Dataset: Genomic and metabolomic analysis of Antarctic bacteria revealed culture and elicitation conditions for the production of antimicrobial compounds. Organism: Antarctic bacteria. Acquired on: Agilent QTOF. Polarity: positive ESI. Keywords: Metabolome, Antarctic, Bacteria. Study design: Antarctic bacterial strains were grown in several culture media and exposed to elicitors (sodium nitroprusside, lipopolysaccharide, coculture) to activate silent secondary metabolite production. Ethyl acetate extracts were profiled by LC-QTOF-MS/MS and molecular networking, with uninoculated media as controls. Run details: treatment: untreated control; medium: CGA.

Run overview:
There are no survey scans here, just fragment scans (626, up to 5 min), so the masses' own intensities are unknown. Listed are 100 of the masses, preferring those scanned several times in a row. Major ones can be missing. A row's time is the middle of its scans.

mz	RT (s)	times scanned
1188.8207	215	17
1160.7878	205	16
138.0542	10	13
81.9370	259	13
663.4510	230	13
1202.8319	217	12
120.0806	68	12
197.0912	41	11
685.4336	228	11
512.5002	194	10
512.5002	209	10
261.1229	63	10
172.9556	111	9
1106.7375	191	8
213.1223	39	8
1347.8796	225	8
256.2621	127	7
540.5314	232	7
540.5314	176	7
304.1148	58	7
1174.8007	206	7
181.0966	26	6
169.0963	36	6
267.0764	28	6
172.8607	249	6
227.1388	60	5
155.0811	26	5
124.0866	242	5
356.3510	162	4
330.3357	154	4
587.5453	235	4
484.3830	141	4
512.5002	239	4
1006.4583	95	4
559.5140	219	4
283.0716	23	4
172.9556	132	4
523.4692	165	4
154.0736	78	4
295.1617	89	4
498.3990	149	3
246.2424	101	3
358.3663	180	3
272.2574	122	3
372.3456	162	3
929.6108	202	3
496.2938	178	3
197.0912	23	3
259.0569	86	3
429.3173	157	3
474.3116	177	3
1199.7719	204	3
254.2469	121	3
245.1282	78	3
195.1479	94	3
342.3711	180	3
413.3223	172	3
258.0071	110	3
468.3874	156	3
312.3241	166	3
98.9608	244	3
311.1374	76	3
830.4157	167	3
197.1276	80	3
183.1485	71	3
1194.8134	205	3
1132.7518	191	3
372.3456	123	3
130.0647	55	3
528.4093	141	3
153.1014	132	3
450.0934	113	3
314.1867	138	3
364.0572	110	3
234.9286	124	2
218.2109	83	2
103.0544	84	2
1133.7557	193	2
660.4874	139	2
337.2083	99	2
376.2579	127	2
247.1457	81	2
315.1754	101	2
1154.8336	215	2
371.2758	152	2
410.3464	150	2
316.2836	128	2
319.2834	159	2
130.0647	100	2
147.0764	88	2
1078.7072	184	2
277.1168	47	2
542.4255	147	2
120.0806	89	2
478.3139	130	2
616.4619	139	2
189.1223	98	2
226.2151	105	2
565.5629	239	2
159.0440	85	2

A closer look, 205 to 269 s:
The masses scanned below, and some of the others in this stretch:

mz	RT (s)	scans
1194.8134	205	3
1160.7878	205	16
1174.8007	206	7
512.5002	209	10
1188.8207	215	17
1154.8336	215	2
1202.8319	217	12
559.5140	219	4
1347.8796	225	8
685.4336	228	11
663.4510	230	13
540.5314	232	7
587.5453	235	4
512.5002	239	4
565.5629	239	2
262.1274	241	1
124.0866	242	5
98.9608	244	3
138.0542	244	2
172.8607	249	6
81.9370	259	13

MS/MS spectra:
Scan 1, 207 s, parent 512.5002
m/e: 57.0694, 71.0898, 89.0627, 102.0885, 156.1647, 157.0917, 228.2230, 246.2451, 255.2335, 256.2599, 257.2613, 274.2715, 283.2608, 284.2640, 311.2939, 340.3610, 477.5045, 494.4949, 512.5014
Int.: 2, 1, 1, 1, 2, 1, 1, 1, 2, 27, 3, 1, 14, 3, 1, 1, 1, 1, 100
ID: Best ion formula, uncertain: C32H66NO3+. A better scan would help confirm this.

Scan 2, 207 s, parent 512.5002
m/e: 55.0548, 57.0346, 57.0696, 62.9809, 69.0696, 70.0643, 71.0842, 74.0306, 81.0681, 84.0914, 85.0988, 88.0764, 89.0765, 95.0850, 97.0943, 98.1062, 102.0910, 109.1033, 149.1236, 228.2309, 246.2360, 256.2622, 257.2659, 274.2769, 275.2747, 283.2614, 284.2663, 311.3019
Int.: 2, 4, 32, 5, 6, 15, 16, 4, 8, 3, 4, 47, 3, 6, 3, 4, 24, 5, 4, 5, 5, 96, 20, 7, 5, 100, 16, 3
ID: Best ion formula, uncertain: C32H66NO3+. A better scan would help confirm this.
Peaks:
m/z 57.0346 C3H5O+
m/z 57.0696 C4H9+
m/z 69.0696 C5H9+
m/z 70.0643 C4H8N+
m/z 71.0842 C5H11+
m/z 81.0681 C6H9+
m/z 88.0764 C4H10NO+
m/z 95.0850 C7H11+
m/z 102.0910 C5H12NO+
m/z 228.2309 C14H30NO+
m/z 256.2622 C16H34NO+
m/z 275.2747 C20H35+
m/z 283.2614 C18H35O2+

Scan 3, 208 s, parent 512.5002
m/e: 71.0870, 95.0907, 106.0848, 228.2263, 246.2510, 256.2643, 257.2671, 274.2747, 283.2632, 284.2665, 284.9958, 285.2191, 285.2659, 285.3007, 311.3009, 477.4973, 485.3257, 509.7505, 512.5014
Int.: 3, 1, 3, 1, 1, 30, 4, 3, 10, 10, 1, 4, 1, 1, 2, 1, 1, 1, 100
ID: Best ion formula, uncertain: C32H66NO3+. A better scan would help confirm this.
Peaks:
m/z 106.0848 C4H12NO2+
m/z 256.2643 C16H34NO+
m/z 274.2747 C16H36NO2+
m/z 283.2632 C18H35O2+
m/z 512.5014 precursor

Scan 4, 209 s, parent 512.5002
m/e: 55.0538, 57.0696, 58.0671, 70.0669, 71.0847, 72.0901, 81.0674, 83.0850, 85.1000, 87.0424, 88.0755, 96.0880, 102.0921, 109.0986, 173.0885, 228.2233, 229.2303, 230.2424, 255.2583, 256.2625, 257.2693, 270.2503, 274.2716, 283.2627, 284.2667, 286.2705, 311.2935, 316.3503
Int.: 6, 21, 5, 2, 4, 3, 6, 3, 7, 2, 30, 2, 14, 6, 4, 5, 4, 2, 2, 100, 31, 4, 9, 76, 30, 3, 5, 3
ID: Best ion formula, uncertain: C32H66NO3+. A better scan would help confirm this.
Peaks:
m/z 55.0538 C4H7+
m/z 57.0696 C4H9+
m/z 71.0847 C5H11+
m/z 85.1000 C6H13+
m/z 88.0755 C4H10NO+
m/z 102.0921 C5H12NO+
m/z 256.2625 C16H34NO+
m/z 274.2716 C16H36NO2+
m/z 283.2627 C18H35O2+
m/z 311.2935 C20H39O2+

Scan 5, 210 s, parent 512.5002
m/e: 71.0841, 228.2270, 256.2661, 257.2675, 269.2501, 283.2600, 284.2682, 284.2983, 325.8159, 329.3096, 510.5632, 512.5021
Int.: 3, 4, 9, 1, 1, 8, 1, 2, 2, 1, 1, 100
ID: Best ion formula, uncertain: C32H66NO3+. A better scan would help confirm this.

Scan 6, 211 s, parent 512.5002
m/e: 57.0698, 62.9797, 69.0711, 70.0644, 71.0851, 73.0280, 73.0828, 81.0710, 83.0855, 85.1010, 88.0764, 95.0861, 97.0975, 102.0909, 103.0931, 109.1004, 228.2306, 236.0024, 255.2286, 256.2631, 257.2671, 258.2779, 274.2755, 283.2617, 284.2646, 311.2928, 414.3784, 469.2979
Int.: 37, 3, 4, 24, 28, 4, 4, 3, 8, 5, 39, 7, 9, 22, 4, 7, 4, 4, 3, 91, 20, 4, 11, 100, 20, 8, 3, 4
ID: Best ion formula, uncertain: C32H66NO3+. A better scan would help confirm this.
Peaks:
m/z 57.0698 C4H9+
m/z 69.0711 C5H9+
m/z 70.0644 C4H8N+
m/z 71.0851 C5H11+
m/z 73.0280 C3H5O2+
m/z 83.0855 C6H11+
m/z 85.1010 C6H13+
m/z 88.0764 C4H10NO+
m/z 95.0861 C7H11+
m/z 102.0909 C5H12NO+
m/z 109.1004 C8H13+
m/z 256.2631 C16H34NO+
m/z 274.2755 C16H36NO2+
m/z 283.2617 C18H35O2+
m/z 311.2928 C20H39O2+

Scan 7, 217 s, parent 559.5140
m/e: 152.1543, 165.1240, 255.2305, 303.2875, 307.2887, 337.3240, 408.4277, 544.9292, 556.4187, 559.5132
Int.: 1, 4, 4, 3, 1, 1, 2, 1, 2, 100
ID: Tentatively N-[2-(hexadecanoylamino)ethyl]hexadecanamide, CCCCCCCCCCCCCCCC(=O)NCCNC(=O)CCCCCCCCCCCCCCC or a related isomer (C34H68N2O2, [M+Na]+). Class: Fatty Acyls. This ion alone may not settle the call.
Peaks:
m/z 165.1240 C9H18NaO+
m/z 255.2305 C16H31O2+
m/z 559.5132 precursor

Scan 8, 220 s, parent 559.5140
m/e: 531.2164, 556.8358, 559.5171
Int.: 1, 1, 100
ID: Best ion formula, uncertain: C34H68N2NaO2+. This ion alone may not settle the call.

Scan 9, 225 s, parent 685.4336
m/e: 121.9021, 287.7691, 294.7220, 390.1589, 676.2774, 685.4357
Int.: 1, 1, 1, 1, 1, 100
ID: The ion is C42H63NaO4P+. This ion alone may not settle the call.

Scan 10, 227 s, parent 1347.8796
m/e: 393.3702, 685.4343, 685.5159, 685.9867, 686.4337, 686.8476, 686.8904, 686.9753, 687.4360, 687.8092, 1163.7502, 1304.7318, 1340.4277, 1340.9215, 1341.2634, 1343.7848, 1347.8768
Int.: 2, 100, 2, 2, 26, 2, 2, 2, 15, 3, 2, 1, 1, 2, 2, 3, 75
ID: The ion is C84H126NaO8P2+. This ion alone may not settle the call. Much of the strong signal is not assigned to this ion.

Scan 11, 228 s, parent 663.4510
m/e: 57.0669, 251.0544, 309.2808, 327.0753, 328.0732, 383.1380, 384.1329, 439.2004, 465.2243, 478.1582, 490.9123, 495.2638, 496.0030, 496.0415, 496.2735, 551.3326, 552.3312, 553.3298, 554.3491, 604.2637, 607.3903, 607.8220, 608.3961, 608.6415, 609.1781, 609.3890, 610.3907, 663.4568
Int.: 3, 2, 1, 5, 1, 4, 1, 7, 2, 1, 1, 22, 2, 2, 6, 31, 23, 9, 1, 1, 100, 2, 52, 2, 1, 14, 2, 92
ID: C42H63O4P, seen as [M+H]+. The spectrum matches Tris(2,4-di-tert-butylphenyl)phosphate, CC(C)(C)c1ccc(OP(=O)(Oc2ccc(C(C)(C)C)cc2C(C)(C)C)Oc2ccc(C(C)(C)C)cc2C(C)(C)C)c(C(C)(C)C)c1 (MSI level 2). Belongs to Organic acids and derivatives / Organic phosphoric acids and derivatives.
Peaks:
m/z 327.0753 C18H16O4P+
m/z 383.1380 C22H24O4P+
m/z 439.2004 C26H32O4P+
m/z 495.2638 C30H40O4P+
m/z 607.3903 C38H56O4P+
m/z 663.4568 precursor

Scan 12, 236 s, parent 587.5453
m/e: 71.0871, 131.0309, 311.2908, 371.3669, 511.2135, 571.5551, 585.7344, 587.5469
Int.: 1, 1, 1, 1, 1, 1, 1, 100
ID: The ion is C36H72N2NaO2+. This ion alone may not settle the call.

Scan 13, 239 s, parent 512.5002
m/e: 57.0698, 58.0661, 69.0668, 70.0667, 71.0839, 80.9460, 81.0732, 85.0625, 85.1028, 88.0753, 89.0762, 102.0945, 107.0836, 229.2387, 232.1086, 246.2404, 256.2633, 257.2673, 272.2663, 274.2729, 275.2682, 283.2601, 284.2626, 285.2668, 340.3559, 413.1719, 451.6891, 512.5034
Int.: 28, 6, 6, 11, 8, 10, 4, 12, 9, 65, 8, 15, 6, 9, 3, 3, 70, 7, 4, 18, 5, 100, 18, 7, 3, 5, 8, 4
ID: The ion is C32H66NO3+. Class: Fatty Acyls. A better scan would help confirm this.
Ranked candidates for C32H65NO3 [M+H]+:
2-[dodecyl(2-hydroxyethyl)amino]ethyl hexadecanoate, CCCCCCCCCCCCCCCC(=O)OCCN(CCO)CCCCCCCCCCCC: 12%
not listed: 88%
Peaks:
m/z 57.0698 C4H9+
m/z 58.0661 C3H8N+
m/z 71.0839 C5H11+
m/z 88.0753 C4H10NO+
m/z 107.0836 C8H11+
m/z 256.2633 C16H34NO+
m/z 274.2729 C16H36NO2+
m/z 283.2601 C18H35O2+
m/z 512.5034 precursor

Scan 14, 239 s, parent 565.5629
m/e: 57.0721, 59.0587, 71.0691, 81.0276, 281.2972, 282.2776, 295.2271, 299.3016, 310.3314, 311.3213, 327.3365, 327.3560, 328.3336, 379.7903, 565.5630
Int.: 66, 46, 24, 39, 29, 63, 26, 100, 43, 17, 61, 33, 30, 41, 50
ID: Tentatively N-[2-(hexadecanoylamino)ethyl]octadecanamide, CCCCCCCCCCCCCCCCCC(=O)NCCNC(=O)CCCCCCCCCCCCCCC or a related isomer (C36H72N2O2, [M+H]+). A better scan would help confirm this.
Peaks:
m/z 59.0587 C2H7N2+
m/z 282.2776 C18H36NO+
m/z 299.3016 C18H39N2O+
m/z 327.3365 C20H43N2O+
m/z 565.5630 precursor

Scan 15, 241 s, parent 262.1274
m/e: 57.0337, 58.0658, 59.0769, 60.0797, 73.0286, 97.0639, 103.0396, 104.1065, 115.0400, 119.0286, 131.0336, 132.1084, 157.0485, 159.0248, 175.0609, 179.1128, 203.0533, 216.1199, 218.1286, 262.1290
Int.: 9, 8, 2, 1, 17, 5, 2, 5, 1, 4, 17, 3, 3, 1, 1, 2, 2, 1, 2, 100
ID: Best ion formula, uncertain: C11H20NO6+. A better scan would help confirm this.
Peaks:
m/z 57.0337 C3H5O+
m/z 58.0658 C3H8N+
m/z 60.0797 C3H10N+
m/z 73.0286 C3H5O2+
m/z 97.0639 C6H9O+
m/z 103.0396 C4H7O3+
m/z 104.1065 C5H14NO+
m/z 115.0400 C5H7O3+
m/z 131.0336 C5H7O4+
m/z 157.0485 C7H9O4+
m/z 203.0533 C8H11O6+
m/z 262.1290 precursor

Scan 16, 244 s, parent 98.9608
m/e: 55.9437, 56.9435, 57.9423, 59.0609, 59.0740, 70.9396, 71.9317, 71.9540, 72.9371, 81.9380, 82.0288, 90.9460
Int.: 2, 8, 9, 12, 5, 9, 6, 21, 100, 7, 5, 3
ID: Reads as inorganic or metal-containing ion.

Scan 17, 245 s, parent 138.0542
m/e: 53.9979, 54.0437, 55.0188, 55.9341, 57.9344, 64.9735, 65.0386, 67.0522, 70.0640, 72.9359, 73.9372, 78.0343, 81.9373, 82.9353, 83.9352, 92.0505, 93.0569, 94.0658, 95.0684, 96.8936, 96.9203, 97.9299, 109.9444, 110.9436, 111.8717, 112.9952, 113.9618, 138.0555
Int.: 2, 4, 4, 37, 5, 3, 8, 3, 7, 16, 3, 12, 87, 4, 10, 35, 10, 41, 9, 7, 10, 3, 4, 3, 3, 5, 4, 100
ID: Best ion formula, uncertain: C7H8NO2+.

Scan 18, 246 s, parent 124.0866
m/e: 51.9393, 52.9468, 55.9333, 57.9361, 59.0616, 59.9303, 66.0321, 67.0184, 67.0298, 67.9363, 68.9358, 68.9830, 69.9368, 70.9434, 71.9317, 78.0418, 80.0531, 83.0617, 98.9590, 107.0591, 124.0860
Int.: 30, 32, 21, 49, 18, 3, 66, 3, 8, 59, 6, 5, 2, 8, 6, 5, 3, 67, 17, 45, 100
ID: Best ion formula, uncertain: C6H10N3+.

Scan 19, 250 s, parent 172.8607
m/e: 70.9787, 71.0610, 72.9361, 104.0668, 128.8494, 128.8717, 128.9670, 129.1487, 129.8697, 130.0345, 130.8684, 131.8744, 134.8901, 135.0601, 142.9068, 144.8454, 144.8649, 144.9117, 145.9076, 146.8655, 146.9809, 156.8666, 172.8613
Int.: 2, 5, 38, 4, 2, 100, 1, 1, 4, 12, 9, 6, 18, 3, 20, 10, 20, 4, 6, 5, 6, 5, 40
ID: Reads as inorganic or metal-containing ion.

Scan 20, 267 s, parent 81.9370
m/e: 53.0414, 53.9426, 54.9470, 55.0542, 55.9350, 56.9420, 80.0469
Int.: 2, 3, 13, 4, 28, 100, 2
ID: Reads as inorganic or metal-containing ion.

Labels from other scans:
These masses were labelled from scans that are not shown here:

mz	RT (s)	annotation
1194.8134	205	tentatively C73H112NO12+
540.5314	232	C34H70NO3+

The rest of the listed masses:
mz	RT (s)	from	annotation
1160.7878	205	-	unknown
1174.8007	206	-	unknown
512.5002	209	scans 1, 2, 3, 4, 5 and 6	tentatively C32H66NO3+
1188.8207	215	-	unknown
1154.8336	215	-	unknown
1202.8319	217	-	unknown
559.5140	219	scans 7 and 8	tentatively N-[2-(hexadecanoylamino)ethyl]hexadecanamide or an isomer, C34H68N2O2 [M+Na]+, usually a lab contaminant
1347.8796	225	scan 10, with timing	probably [2M+Na]+ of the molecule that gives 663.4510 (putatively Tris(2,4-di-tert-butylphenyl)phosphate), usually a lab contaminant
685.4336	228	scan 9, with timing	probably [M+Na]+ of the molecule that gives 663.4510 (putatively Tris(2,4-di-tert-butylphenyl)phosphate), usually a lab contaminant
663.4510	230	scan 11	putatively Tris(2,4-di-tert-butylphenyl)phosphate, C42H63O4P [M+H]+, usually a lab contaminant
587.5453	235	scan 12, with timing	probably [M+Na]+ of the molecule that gives 565.5629 (tentatively N-[2-(hexadecanoylamino)ethyl]octadecanamide or an isomer), usually a lab contaminant
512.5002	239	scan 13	probably C32H66NO3+
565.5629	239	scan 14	tentatively N-[2-(hexadecanoylamino)ethyl]octadecanamide or an isomer, C36H72N2O2 [M+H]+, usually a lab contaminant
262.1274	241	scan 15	tentatively C11H20NO6+
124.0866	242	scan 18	tentatively C6H10N3+
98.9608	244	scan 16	probably an inorganic or metal-containing ion
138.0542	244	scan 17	tentatively C7H8NO2+
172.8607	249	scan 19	probably an inorganic or metal-containing ion
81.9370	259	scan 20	probably an inorganic or metal-containing ion

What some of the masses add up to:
- At 230 s, 3 masses probably come from one molecule, putatively Tris(2,4-di-tert-butylphenyl)phosphate (C42H63O4P), usually a lab contaminant: 663.4510 [M+H]+, 685.4336 [M+Na]+ and 1347.8796 [2M+Na]+.
- At 239 s, 2 masses probably come from one molecule, tentatively N-[2-(hexadecanoylamino)ethyl]octadecanamide or an isomer (C36H72N2O2), usually a lab contaminant: 565.5629 [M+H]+ and 587.5453 [M+Na]+.